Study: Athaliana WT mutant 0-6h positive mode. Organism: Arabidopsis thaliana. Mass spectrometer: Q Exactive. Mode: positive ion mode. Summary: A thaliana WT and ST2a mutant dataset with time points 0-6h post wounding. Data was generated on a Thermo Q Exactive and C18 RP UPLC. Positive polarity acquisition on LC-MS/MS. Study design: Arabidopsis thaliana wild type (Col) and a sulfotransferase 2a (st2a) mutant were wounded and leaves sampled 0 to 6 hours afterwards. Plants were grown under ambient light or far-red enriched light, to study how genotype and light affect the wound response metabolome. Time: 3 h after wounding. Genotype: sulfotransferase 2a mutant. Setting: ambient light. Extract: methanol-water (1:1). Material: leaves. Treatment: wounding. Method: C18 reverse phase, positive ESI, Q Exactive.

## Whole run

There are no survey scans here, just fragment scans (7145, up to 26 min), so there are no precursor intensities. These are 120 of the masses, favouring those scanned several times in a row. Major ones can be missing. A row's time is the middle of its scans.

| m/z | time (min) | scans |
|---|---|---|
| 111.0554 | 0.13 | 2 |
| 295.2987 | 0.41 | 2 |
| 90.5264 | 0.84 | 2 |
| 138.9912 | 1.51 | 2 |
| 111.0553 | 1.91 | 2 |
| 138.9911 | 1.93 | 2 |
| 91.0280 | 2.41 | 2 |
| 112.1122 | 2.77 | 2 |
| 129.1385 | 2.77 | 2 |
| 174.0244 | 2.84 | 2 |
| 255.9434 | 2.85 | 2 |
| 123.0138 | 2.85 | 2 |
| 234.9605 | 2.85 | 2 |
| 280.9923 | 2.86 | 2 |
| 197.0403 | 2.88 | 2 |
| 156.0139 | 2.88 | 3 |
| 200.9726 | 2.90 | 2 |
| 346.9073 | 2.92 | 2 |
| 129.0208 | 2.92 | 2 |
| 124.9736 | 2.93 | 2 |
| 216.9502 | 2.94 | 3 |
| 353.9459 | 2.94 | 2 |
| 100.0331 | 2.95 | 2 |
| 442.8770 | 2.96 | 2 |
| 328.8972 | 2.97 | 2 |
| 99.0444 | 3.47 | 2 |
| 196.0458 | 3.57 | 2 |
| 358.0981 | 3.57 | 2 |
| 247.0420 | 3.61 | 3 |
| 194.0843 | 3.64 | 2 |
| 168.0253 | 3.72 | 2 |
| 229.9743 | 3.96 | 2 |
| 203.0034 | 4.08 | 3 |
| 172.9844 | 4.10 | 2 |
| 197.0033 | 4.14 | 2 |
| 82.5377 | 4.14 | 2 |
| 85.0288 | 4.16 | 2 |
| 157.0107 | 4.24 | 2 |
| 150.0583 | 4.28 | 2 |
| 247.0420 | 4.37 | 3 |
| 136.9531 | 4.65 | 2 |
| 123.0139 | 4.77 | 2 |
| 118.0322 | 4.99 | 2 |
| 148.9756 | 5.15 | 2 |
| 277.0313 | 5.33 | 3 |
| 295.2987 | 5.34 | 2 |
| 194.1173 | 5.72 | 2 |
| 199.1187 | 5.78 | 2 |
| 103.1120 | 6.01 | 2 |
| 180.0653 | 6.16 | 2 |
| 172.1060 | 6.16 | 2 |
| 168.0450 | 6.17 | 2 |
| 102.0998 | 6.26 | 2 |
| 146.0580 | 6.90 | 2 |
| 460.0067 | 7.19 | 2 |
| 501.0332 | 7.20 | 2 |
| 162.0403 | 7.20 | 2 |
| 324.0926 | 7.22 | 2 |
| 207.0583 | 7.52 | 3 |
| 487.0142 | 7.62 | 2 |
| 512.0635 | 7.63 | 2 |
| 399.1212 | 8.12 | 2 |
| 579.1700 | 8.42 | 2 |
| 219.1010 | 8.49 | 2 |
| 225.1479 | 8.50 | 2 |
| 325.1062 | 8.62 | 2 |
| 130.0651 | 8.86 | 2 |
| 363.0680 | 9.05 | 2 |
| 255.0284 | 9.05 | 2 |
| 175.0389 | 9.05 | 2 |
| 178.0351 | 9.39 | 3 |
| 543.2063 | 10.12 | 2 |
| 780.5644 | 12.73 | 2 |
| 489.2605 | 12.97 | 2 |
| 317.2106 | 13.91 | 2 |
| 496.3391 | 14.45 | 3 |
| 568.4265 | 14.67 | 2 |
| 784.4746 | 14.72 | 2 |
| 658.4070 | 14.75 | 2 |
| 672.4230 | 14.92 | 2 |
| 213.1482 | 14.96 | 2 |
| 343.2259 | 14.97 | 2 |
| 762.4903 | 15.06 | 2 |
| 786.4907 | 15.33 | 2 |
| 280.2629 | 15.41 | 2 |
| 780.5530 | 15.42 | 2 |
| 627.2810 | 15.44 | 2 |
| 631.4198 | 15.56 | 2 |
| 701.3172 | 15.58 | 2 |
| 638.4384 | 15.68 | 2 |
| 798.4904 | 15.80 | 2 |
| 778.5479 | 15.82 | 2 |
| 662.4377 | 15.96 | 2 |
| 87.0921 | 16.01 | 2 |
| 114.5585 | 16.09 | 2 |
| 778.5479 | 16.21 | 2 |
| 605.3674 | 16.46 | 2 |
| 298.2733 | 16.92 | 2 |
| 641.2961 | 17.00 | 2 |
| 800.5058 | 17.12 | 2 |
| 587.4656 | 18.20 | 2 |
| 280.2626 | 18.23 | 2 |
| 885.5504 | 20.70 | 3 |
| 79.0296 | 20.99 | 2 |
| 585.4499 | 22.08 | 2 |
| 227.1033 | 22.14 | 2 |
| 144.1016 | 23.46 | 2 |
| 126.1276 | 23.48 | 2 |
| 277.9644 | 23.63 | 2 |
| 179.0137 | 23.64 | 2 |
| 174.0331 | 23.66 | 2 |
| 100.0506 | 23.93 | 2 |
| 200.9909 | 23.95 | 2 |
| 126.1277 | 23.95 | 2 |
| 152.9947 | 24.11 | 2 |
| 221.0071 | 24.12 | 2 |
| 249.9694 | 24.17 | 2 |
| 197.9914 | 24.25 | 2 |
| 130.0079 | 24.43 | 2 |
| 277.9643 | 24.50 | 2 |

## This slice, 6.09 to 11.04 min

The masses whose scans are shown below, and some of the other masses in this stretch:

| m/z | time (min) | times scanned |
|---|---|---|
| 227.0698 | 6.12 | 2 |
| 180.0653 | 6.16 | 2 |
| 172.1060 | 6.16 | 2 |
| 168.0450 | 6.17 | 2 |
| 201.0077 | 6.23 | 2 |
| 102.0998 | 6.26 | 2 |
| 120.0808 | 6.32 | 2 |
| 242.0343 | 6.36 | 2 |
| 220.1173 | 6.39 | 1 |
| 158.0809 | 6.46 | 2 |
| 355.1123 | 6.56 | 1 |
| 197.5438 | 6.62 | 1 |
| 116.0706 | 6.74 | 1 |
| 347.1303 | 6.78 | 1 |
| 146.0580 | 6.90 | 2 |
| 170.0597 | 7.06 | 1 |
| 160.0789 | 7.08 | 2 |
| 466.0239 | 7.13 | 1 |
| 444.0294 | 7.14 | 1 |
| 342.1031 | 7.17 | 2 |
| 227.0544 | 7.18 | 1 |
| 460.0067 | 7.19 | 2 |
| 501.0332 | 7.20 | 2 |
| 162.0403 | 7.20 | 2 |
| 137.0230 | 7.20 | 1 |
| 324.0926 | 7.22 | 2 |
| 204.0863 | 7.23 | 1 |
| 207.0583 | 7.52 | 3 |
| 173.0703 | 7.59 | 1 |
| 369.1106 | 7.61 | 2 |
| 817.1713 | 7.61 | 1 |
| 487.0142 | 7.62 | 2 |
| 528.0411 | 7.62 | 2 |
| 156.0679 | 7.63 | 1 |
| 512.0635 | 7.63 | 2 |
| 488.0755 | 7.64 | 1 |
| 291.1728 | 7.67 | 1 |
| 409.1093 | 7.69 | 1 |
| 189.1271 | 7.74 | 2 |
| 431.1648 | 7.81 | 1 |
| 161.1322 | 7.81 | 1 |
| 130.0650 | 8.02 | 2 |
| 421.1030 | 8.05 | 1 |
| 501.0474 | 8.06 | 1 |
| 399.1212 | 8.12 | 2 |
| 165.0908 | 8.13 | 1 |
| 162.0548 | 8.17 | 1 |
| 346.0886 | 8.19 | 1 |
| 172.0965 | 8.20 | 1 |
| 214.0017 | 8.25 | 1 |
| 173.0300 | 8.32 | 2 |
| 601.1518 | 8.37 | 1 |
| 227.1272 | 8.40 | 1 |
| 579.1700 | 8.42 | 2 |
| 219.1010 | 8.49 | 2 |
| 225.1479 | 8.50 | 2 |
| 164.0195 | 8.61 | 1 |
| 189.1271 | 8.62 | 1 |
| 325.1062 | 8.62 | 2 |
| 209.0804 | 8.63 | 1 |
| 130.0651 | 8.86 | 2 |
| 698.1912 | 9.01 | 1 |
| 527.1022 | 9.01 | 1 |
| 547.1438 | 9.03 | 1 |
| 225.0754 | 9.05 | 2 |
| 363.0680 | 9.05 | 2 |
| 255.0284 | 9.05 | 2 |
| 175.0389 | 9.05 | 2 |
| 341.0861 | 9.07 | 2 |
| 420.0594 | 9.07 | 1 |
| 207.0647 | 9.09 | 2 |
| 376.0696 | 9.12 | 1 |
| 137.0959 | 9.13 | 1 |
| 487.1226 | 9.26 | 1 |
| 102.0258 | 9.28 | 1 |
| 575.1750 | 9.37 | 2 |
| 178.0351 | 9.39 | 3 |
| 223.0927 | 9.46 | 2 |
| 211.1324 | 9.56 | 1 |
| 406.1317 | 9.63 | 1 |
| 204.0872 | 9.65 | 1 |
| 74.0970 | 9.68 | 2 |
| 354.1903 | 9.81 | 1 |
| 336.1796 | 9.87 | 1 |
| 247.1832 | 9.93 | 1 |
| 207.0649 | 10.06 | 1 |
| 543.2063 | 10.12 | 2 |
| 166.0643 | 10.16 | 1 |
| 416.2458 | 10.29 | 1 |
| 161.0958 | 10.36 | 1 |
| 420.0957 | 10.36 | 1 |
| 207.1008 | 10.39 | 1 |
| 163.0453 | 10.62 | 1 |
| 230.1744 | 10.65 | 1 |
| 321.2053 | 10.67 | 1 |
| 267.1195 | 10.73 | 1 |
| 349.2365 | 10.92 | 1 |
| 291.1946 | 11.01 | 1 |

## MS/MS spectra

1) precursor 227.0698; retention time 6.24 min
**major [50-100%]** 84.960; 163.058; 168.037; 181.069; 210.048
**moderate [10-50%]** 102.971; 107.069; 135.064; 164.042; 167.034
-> No confident match or formula.

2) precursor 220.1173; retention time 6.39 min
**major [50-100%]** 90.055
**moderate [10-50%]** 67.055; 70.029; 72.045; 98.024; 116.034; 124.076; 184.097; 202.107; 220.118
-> C9H18NO5+; most likely C9H17NO5 as [M+H]+. No structure assigned. (p = 1.00).
Chance of each structure for C9H17NO5 [M+H]+:
0.43 pantothenic acid, CC(C)(CO)C(O)C(=O)NCCC(=O)O
0.57 none of these
Annotated peaks:
m/z 67.055 C5H7+ (C4H11NO5 lost)
m/z 70.029 C3H4NO+ (C6H14O4 lost)
m/z 72.045 C3H6NO+ (C6H12O4 lost)
m/z 90.055 C3H8NO2+ (C6H10O3 lost)
m/z 98.024 C4H4NO2+
m/z 116.034 C4H6NO3+ (C5H12O2 lost)
m/z 124.076 C7H10NO+
m/z 184.097 C9H14NO3+ (2 H2O lost)
m/z 202.107 C9H16NO4+ (H2O lost)
m/z 220.118 C9H18NO5+ precursor

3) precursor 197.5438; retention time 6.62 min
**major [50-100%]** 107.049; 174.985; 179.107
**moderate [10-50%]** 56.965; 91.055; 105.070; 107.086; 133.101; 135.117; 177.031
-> Unassigned.

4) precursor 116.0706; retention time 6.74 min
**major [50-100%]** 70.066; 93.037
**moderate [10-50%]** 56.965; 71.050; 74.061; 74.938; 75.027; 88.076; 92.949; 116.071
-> C5H10NO2+; most likely C5H9NO2 as [M+H]+. No structure assigned.

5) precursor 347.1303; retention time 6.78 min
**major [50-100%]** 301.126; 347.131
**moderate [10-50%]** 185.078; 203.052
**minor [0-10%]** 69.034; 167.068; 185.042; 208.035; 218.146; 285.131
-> C13H24NaO9+; most likely C13H24O9 as [M+Na]+. No structure assigned. (p = 0.95).
Chance of each structure for C13H24O9 [M+Na]+:
0.11 O=C(O)C(O)CCCCCOC1OC(CO)C(O)C(O)C1O (in silico)
0.89 none of these
Annotated peaks:
m/z 69.034 C4H5O+
m/z 167.068 C7H12NaO3+ (C6H12O6 lost)
m/z 185.042 C6H10NaO5+ (C7H14O4 lost)
m/z 185.078 C7H14NaO4+ (C6H10O5 lost)
m/z 203.052 C6H12NaO6+ (C7H12O3 lost)
m/z 285.131 C12H22NaO6+ (CH2O3 lost)
m/z 347.131 C13H24NaO9+ precursor

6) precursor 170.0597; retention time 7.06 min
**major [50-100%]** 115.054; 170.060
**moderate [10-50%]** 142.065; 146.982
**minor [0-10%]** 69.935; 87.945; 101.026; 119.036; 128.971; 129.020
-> Ion formula C11H8NO+; adduct and structure open. (p = 1.00).
Annotated peaks:
m/z 115.054 C9H7+ (C2HNO lost)
m/z 142.065 C10H8N+ (CO lost)
m/z 170.060 C11H8NO+ precursor

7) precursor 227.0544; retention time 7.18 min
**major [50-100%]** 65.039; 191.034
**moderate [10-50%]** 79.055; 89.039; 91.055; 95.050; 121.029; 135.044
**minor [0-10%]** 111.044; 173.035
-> Tentatively Chorismic acid, C=C(OC1C=C(C(=O)O)C=CC1O)C(=O)O or a related isomer (C10H10O6, [M+H]+). (p = 0.51).
Chance of each structure for C10H10O6 [M+H]+:
0.09 Chorismic acid, C=C(OC1C=C(C(=O)O)C=CC1O)C(=O)O
0.06 Isochorismate, C=C(OC1C=CC=C(C(=O)O)C1O)C(=O)O
0.85 none of these
Annotated peaks:
m/z 65.039 C5H5+ (C5H6O6 lost)
m/z 79.055 C6H7+ (C4H4O6 lost)
m/z 89.039 C7H5+ (C3H6O6 lost)
m/z 91.055 C7H7+ (C3H4O6 lost)
m/z 95.050 C6H7O+ (C4H4O5 lost)
m/z 111.044 C6H7O2+ (C4H4O4 lost)
m/z 121.029 C7H5O2+ (C3H6O4 lost)
m/z 135.044 C8H7O2+ (C2H4O4 lost)
m/z 191.034 C10H7O4+ (2 H2O lost)

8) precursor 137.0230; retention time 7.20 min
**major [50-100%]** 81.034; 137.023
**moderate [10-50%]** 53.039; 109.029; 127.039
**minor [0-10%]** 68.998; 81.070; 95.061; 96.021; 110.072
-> Ion formula C7H5O3+; adduct and structure open. Possibly formed in the source. (p = 1.00).
Annotated peaks:
m/z 53.039 C4H5+ (C3O3 lost)
m/z 68.998 C3HO2+ (C4H4O lost)
m/z 81.034 C5H5O+ (C2O2 lost)
m/z 109.029 C6H5O2+ (CO lost)
m/z 137.023 C7H5O3+ precursor

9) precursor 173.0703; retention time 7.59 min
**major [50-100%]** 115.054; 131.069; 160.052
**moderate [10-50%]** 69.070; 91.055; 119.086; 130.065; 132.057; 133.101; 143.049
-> Ion formula probably C10H9N2O+. The call may need more than this one scan.

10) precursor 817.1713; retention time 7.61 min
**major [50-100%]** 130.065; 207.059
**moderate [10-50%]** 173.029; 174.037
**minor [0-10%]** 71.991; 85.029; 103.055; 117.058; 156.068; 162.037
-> Small ions: 130.065 C9H8N+, 103.055 C8H7+, 85.029 C4H5O2+. Commonly read as 130.065 (indole methylene), though other structures fit.

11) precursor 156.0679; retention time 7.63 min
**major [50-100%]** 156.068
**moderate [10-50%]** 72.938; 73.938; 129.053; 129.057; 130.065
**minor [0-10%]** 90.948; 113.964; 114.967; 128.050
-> Precursor loses HCN to 129.057. Small ions: 128.050 C9H6N+.

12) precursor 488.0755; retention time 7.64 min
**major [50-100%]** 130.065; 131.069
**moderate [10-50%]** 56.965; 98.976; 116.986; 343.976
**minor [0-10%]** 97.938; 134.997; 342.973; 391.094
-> Ion formula probably C16H23N3NaO9S2+. Another ion of the same compound would help confirm this. (p = 0.81).
Annotated peaks:
m/z 98.976 H3O4S+
m/z 130.065 C9H8N+
m/z 343.976 C9H9N2NaO7S2+•
m/z 391.094 C16H20N2NaO6S+ (H3NO3S lost)

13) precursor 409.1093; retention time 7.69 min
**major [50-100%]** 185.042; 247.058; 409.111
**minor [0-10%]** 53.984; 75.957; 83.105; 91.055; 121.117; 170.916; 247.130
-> C17H22NaO10+; most likely C17H22O10 as [M+Na]+. No structure assigned. (p = 0.95).
Annotated peaks:
m/z 91.055 C7H7+
m/z 185.042 C6H10NaO5+
m/z 409.111 C17H22NaO10+ precursor

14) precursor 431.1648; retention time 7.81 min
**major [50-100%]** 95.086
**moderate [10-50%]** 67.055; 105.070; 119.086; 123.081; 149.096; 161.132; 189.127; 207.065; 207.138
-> Small ions: 161.132 C12H17+, 123.081 C8H11O+, 119.086 C9H11+, 105.070 C8H9+, 95.086 C7H11+, 67.055 C5H7+.

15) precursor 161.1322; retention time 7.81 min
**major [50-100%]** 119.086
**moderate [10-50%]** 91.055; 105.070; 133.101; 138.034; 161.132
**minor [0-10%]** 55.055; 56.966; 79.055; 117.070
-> Ion formula C12H17+; adduct and structure open. (p = 1.00).
Annotated peaks:
m/z 55.055 C4H7+ (C8H10 lost)
m/z 79.055 C6H7+ (C6H10 lost)
m/z 91.055 C7H7+ (C5H10 lost)
m/z 105.070 C8H9+ (C4H8 lost)
m/z 117.070 C9H9+ (C3H8 lost)
m/z 119.086 C9H11+ (C3H6 lost)
m/z 133.101 C10H13+ (C2H4 lost)
m/z 161.132 C12H17+ precursor

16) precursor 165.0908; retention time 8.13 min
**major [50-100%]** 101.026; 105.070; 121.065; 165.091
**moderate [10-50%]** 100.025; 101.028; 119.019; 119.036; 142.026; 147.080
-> Ion formula C10H13O2+; adduct and structure open. Possibly formed in the source. (p = 1.00).
Annotated peaks:
m/z 105.070 C8H9+ (C2H4O2 lost)
m/z 121.065 C8H9O+ (C2H4O lost)
m/z 147.080 C10H11O+ (H2O lost)
m/z 165.091 C10H13O2+ precursor

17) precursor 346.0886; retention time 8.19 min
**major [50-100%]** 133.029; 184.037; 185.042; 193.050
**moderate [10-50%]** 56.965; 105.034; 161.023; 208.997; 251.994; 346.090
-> C15H17NNaO7+; most likely C15H17NO7 as [M+Na]+. No structure assigned. (p = 0.92).
Annotated peaks:
m/z 105.034 C7H5O+
m/z 133.029 C8H5O2+
m/z 161.023 C9H5O3+ (C6H12NNaO4 lost)
m/z 184.037 C9H7NNaO2+ (C6H10O5 lost)
m/z 185.042 C6H10NaO5+ (C9H7NO2 lost)
m/z 193.050 C10H9O4+ (C5H8NNaO3 lost)
m/z 346.090 C15H17NNaO7+ precursor

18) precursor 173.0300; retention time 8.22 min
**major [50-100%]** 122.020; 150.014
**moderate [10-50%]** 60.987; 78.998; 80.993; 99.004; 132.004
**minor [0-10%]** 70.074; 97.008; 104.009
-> Unknown.

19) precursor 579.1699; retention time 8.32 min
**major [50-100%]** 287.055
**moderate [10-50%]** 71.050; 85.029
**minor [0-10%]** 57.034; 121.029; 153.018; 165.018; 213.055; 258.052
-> Level 2: Kaempferitrin | C27H30O14 | [M+H]+ | CC1OC(Oc2cc(O)c3c(=O)c(OC4OC(C)C(O)C(O)C4O)c(-c4ccc(O)cc4)oc3c2)C(O)C(O)C1O No standard was run, so an isomer is possible.
Annotated peaks:
m/z 57.034 C3H5O+
m/z 71.050 C4H7O+
m/z 85.029 C4H5O2+
m/z 121.029 C7H5O2+
m/z 153.018 C7H5O4+
m/z 165.018 C8H5O4+

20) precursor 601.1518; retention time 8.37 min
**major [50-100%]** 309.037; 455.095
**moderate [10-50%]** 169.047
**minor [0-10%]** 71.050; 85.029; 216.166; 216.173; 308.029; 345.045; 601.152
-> Comes out with scan 19, and the two masses fit one molecule, C27H30O14, as [M+H]+ there and [M+Na]+ here. That would make the ion C27H30NaO14+.

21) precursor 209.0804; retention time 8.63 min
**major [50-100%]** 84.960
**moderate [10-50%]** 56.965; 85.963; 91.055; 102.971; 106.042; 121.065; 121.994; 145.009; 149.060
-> Ion formula C11H13O4+; adduct and structure open. Some main peaks are unassigned, so the spectrum may be mixed.

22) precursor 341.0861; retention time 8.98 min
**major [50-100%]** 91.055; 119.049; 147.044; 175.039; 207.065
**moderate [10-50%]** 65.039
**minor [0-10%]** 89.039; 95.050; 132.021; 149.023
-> Neutral formula C15H16O9 ([M+H]+); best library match Sinapoyl malate, SMILES c1(OC)cc(C=CC(=O)OC(CC(=O)O)C(=O)O)cc(OC)c1O. Belongs to Phenylpropanoids and polyketides / Cinnamic acids and derivatives.
Annotated peaks:
m/z 65.039 C5H5+
m/z 89.039 C7H5+
m/z 91.055 C7H7+ benzyl/tropylium
m/z 119.049 C8H7O+
m/z 147.044 C9H7O2+ coumaroyl acylium
m/z 149.023 C8H5O3+ (C7H12O6 lost)
m/z 175.039 C10H7O3+ (C5H10O6 lost)
m/z 207.065 C11H11O4+ (C4H6O5 lost)

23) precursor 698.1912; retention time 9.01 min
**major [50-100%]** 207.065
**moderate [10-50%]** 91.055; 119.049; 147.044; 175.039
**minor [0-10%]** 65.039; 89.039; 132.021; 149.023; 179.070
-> Elutes with scan 22, and together they fit one molecule, C15H16O9, as [M+H]+ there and [2M+NH4]+ here. The ion is then C30H36NO18+.
Annotated peaks:
m/z 91.055 C7H7+
m/z 119.049 C8H7O+
m/z 147.044 C9H7O2+
m/z 175.039 C10H7O3+
m/z 207.065 C11H11O4+

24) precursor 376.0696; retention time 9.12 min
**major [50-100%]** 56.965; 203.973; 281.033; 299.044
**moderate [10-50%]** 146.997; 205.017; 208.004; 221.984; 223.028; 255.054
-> Likely metal adduct ion. (p = 0.68)

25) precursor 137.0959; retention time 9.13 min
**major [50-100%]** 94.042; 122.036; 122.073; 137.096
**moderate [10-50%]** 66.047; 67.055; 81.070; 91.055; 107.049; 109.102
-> C9H13O+; most likely C9H12O as [M+H]+. No structure assigned. (p = 0.96).
Chance of each structure for C9H12O [M+H]+:
0.12 Mesitol, Cc1cc(C)c(O)c(C)c1
0.12 2,4,4-trimethylcyclohexa-2,5-dien-1-one, CC1=CC(C)(C)C=CC1=O
0.06 2,3,6-Trimethylphenol, Cc1ccc(C)c(O)c1C
0.05 3,4,5-trimethylphenol, Cc1cc(O)cc(C)c1C
0.04 2,3,5-trimethylphenol, Cc1cc(C)c(C)c(O)c1
0.61 none of these
Annotated peaks:
m/z 67.055 C5H7+ (C4H6O lost)
m/z 81.070 C6H9+ (C3H4O lost)
m/z 91.055 C7H7+ (C2H6O lost)
m/z 94.042 C6H6O+•
m/z 107.049 C7H7O+ (C2H6 lost)
m/z 109.102 C8H13+ (CO lost)
m/z 122.073 C8H10O+•
m/z 137.096 C9H13O+ precursor

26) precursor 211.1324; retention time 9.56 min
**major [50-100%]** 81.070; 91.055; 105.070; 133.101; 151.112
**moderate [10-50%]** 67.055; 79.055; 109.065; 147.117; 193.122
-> Neutral formula C12H18O3 ([M+H]+); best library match Jasmonic acid, SMILES C(=CCC)CC1C(=O)CCC1CC(=O)O.
Annotated peaks:
m/z 67.055 C5H7+ (C7H12O3 lost)
m/z 79.055 C6H7+ (C6H12O3 lost)
m/z 81.070 C6H9+ (C6H10O3 lost)
m/z 91.055 C7H7+ (C5H12O3 lost)
m/z 105.070 C8H9+ (C4H10O3 lost)
m/z 109.065 C7H9O+ (C5H10O2 lost)
m/z 133.101 C10H13+ (C2H6O3 lost)
m/z 147.117 C11H15+ (CH2O2 + H2O lost)
m/z 151.112 C10H15O+ (C2H4O2 lost)
m/z 193.122 C12H17O2+ (H2O lost)

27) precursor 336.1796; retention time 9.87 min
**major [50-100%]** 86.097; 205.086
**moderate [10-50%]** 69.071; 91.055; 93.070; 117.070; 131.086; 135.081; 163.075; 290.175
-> Tentatively CCC(C)C(NC(=O)CC1CCC(=O)C1CC=CCC(=O)O)C(=O)O or a related isomer (C18H27NO6, [M+H-H2O]+). (p = 0.50). Likely class: Carboxylic acids and derivatives.
Chance of each structure for C18H27NO6 [M+H-H2O]+:
0.30 CCC(C)C(NC(=O)CC1CCC(=O)C1CC=CCC(=O)O)C(=O)O
0.70 none of these
Annotated peaks:
m/z 69.071 C5H9+
m/z 86.097 C5H12N+
m/z 91.055 C7H7+
m/z 93.070 C7H9+
m/z 117.070 C9H9+
m/z 131.086 C10H11+
m/z 135.081 C9H11O+
m/z 163.075 C10H11O2+ (C8H15NO3 lost)
m/z 205.086 C12H13O3+ (C6H13NO2 lost)

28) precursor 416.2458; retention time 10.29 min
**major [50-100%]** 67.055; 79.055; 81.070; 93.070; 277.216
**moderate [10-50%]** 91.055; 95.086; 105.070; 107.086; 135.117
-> Ion formula C21H38NO5S+; adduct and structure open. (p = 0.97).
Annotated peaks:
m/z 67.055 C5H7+
m/z 79.055 C6H7+
m/z 81.070 C6H9+
m/z 91.055 C7H7+
m/z 93.070 C7H9+
m/z 95.086 C7H11+
m/z 105.070 C8H9+
m/z 107.086 C8H11+
m/z 135.117 C10H15+
m/z 277.216 C18H29O2+ (C3H9NO3S lost)

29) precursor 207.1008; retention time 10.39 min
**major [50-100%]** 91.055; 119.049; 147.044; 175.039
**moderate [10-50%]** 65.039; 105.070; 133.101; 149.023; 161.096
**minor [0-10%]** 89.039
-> Ion formula C12H15O3+; adduct and structure open. (p = 1.00).
Annotated peaks:
m/z 65.039 C5H5+ (C7H10O3 lost)
m/z 89.039 C7H5+ (C5H10O3 lost)
m/z 91.055 C7H7+ (C5H8O3 lost)
m/z 105.070 C8H9+ (C4H6O3 lost)
m/z 119.049 C8H7O+ (C4H8O2 lost)
m/z 133.101 C10H13+ (C2H2O3 lost)
m/z 147.044 C9H7O2+ (C3H8O lost)
m/z 149.023 C8H5O3+ (C4H10 lost)
m/z 161.096 C11H13O+ (CH2O2 lost)

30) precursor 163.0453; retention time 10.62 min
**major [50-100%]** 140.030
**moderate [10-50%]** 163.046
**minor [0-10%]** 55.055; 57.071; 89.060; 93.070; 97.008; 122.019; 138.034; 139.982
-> Not annotated.

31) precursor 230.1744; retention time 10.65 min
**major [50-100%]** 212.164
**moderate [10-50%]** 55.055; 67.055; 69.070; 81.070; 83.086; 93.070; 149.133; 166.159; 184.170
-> C12H24NO3+; most likely C12H23NO3 as [M+H]+. No structure assigned. (p = 0.93).
Annotated peaks:
m/z 55.055 C4H7+ (C8H17NO3 lost)
m/z 67.055 C5H7+ (C7H17NO3 lost)
m/z 69.070 C5H9+ (C7H15NO3 lost)
m/z 81.070 C6H9+ (C6H15NO3 lost)
m/z 83.086 C6H11+ (C6H13NO3 lost)
m/z 93.070 C7H9+
m/z 149.133 C11H17+
m/z 166.159 C11H20N+ (CH2O2 + H2O lost)
m/z 184.170 C11H22NO+ (CH2O2 lost)
m/z 212.164 C12H22NO2+ (H2O lost)

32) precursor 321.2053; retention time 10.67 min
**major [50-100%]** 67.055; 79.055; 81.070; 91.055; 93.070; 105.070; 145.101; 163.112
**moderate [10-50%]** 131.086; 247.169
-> Ion formula C19H29O4+; adduct and structure open. (p = 1.00).
Annotated peaks:
m/z 67.055 C5H7+
m/z 79.055 C6H7+
m/z 81.070 C6H9+
m/z 91.055 C7H7+
m/z 93.070 C7H9+
m/z 105.070 C8H9+
m/z 131.086 C10H11+ (C9H18O4 lost)
m/z 145.101 C11H13+ (C8H16O4 lost)
m/z 163.112 C11H15O+ (C8H14O3 lost)

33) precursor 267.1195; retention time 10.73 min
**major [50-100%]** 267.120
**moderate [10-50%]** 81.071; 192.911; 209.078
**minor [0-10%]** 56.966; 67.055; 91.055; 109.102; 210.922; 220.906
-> Ion formula probably C12H20NaO5+. (p = 0.61).
Annotated peaks:
m/z 67.055 C5H7+
m/z 81.071 C6H9+ (C6H11NaO5 lost)
m/z 91.055 C7H7+
m/z 109.102 C8H13+ (C4H7NaO5 lost)
m/z 209.078 C9H14NaO4+ (C3H6O lost)
m/z 267.120 C12H20NaO5+ precursor

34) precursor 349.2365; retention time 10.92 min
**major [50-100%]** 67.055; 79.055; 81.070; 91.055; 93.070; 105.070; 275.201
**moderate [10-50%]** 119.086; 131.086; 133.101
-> Ion formula C21H33O4+; adduct and structure open. (p = 1.00).
Chance of each structure for C21H34O5 [M+H-H2O]+:
0.21 CCC=CCC1C(=O)C=CC1CCCCCCCC(=O)OCC(O)CO
0.79 none of these
Annotated peaks:
m/z 67.055 C5H7+
m/z 79.055 C6H7+
m/z 81.070 C6H9+
m/z 91.055 C7H7+
m/z 93.070 C7H9+
m/z 105.070 C8H9+
m/z 119.086 C9H11+
m/z 131.086 C10H11+
m/z 133.101 C10H13+
m/z 275.201 C18H27O2+ (C3H6O2 lost)

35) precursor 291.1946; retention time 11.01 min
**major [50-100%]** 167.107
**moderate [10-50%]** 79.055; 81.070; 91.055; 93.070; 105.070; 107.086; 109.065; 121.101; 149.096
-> Ion formula C18H27O3+; adduct and structure open. (p = 1.00).
Annotated peaks:
m/z 79.055 C6H7+
m/z 81.070 C6H9+
m/z 91.055 C7H7+
m/z 93.070 C7H9+ (C11H18O3 lost)
m/z 105.070 C8H9+ (C10H18O3 lost)
m/z 107.086 C8H11+ (C10H16O3 lost)
m/z 109.065 C7H9O+ (C11H18O2 lost)
m/z 121.101 C9H13+ (C9H14O3 lost)
m/z 149.096 C10H13O+ (C8H14O2 lost)
m/z 167.107 C10H15O2+ (C8H12O lost)

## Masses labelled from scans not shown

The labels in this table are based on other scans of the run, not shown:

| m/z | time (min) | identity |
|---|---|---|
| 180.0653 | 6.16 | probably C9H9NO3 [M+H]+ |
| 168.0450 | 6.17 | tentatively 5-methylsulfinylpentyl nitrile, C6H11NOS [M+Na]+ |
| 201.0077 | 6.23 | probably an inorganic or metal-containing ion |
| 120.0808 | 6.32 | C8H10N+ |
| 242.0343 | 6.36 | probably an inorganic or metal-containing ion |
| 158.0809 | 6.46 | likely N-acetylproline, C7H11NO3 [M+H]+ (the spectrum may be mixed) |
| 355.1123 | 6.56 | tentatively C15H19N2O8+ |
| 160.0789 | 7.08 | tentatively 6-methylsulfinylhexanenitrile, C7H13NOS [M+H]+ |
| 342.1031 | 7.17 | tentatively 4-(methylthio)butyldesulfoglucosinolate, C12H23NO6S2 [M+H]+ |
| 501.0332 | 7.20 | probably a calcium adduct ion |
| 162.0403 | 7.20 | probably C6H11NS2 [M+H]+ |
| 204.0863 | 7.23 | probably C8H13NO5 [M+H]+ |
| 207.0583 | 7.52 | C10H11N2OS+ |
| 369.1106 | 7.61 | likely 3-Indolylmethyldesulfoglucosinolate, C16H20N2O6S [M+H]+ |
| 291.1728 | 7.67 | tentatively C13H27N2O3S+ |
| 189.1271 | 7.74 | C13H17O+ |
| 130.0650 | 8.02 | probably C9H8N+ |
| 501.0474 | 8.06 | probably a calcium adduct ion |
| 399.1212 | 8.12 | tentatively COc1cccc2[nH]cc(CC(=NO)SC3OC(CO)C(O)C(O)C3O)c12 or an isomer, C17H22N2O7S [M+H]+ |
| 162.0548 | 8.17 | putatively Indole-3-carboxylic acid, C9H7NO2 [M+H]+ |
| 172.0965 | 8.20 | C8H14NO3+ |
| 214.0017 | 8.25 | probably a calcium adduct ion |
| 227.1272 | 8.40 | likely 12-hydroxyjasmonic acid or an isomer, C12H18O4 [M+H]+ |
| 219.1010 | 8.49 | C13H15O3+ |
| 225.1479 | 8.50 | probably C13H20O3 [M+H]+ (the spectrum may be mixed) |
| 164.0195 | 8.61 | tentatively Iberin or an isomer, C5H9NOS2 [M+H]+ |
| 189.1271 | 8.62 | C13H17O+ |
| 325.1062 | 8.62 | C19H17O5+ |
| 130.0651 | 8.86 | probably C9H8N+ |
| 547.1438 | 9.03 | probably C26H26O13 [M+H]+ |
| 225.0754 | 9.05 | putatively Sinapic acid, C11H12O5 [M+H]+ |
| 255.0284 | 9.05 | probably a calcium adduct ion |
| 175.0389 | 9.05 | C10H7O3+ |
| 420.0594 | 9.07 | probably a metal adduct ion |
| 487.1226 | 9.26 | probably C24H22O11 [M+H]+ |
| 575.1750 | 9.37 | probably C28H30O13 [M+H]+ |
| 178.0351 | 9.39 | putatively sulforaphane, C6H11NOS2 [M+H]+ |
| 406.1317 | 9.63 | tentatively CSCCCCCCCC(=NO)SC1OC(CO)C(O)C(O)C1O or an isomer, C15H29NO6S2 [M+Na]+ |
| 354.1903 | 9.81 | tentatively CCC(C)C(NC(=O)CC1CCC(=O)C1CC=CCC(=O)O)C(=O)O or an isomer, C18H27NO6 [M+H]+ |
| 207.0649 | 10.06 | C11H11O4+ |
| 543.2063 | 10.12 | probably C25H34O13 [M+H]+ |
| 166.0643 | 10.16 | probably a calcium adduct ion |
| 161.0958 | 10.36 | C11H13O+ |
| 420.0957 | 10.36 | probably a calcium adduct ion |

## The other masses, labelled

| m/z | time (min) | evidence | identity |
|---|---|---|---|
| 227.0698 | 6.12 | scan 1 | unassigned |
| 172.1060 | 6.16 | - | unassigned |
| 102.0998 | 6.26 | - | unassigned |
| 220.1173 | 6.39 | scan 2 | probably C9H17NO5 [M+H]+ |
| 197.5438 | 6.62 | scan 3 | unassigned |
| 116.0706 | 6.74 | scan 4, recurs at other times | probably C5H9NO2 [M+H]+ (perhaps background, or a peak's tail) |
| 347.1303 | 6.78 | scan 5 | probably C13H24O9 [M+Na]+ |
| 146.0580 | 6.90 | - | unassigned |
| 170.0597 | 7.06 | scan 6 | C11H8NO+ |
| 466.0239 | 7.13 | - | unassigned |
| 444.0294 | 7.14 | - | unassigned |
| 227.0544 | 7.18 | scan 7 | tentatively Chorismic acid or an isomer, C10H10O6 [M+H]+ |
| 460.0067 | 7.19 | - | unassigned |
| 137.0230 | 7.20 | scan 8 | C7H5O3+ |
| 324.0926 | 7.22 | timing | probably [M+H-H2O]+ of the molecule that gives 342.1031 (tentatively 4-(methylthio)butyldesulfoglucosinolate) |
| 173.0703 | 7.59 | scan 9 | tentatively C10H9N2O+ |
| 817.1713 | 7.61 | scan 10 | unassigned |
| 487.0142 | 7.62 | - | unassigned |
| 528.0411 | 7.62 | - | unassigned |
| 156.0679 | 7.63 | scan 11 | unassigned |
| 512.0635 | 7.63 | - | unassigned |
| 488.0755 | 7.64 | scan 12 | tentatively C16H23N3NaO9S2+ |
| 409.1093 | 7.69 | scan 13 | probably C17H22O10 [M+Na]+ |
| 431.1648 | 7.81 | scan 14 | unassigned |
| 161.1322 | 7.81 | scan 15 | C12H17+ |
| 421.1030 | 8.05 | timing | probably [M+Na]+ of the molecule that gives 399.1212 (C17H22N2O7S) |
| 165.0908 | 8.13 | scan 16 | C10H13O2+ |
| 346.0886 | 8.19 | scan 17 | probably C15H17NO7 [M+Na]+ |
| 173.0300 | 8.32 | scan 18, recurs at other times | unassigned (perhaps background, or a peak's tail) |
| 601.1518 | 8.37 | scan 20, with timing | probably [M+Na]+ of the molecule that gives 579.1700 (putatively Kaempferitrin or an isomer) |
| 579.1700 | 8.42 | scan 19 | putatively Kaempferitrin or an isomer, C27H30O14 [M+H]+ |
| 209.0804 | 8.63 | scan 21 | probably C11H13O4+ (the spectrum may be mixed) |
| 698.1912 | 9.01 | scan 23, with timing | probably [2M+NH4]+ of the molecule that gives 341.0861 (putatively Sinapoyl malate) |
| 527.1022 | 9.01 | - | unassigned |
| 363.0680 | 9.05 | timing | probably [M+Na]+ of the molecule that gives 341.0861 (putatively Sinapoyl malate) |
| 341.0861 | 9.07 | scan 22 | putatively Sinapoyl malate, C15H16O9 [M+H]+ |
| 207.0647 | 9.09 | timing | probably [M+H-H2O]+ of the molecule that gives 225.0754 (putatively Sinapic acid) |
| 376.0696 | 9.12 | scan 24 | probably a metal adduct ion |
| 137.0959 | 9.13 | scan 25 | probably C9H12O [M+H]+ |
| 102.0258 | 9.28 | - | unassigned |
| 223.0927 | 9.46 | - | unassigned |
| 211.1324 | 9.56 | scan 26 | putatively Jasmonic acid, C12H18O3 [M+H]+ |
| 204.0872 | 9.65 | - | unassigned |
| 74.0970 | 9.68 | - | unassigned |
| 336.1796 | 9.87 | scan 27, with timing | probably [M+H-H2O]+ of the molecule that gives 354.1903 (tentatively CCC(C)C(NC(=O)CC1CCC(=O)C1CC=CCC(=O)O)C(=O)O or an isomer) |
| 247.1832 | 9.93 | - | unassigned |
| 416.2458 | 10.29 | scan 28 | C21H38NO5S+ |
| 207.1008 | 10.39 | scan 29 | C12H15O3+ |
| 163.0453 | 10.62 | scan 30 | unassigned |
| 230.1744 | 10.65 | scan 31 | probably C12H23NO3 [M+H]+ |
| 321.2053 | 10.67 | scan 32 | C19H29O4+ |
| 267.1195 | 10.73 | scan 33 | tentatively C12H20NaO5+ |
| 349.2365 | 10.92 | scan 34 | C21H33O4+ |
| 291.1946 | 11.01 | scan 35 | C18H27O3+ |

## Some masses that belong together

- At 7.17 min, 2 masses probably come from one molecule, tentatively 4-(methylthio)butyldesulfoglucosinolate (C12H23NO6S2): 342.1031 [M+H]+ and 324.0926 [M+H-H2O]+.
- At 8.12 min, 2 masses probably come from one molecule, tentatively COc1cccc2[nH]cc(CC(=NO)SC3OC(CO)C(O)C(O)C3O)c12 or an isomer (C17H22N2O7S): 399.1212 [M+H]+ and 421.1030 [M+Na]+.
- At 8.42 min, 2 masses probably come from one molecule, putatively Kaempferitrin or an isomer (C27H30O14): 579.1700 [M+H]+ and 601.1518 [M+Na]+.
- At 9.05 min, 2 masses probably come from one molecule, putatively Sinapic acid (C11H12O5): 225.0754 [M+H]+ and 207.0647 [M+H-H2O]+.
- At 9.07 min, 3 masses probably come from one molecule, putatively Sinapoyl malate (C15H16O9): 341.0861 [M+H]+, 363.0680 [M+Na]+ and 698.1912 [2M+NH4]+.
- At 9.81 min, 2 masses probably come from one molecule, tentatively CCC(C)C(NC(=O)CC1CCC(=O)C1CC=CCC(=O)O)C(=O)O or an isomer (C18H27NO6): 354.1903 [M+H]+ and 336.1796 [M+H-H2O]+.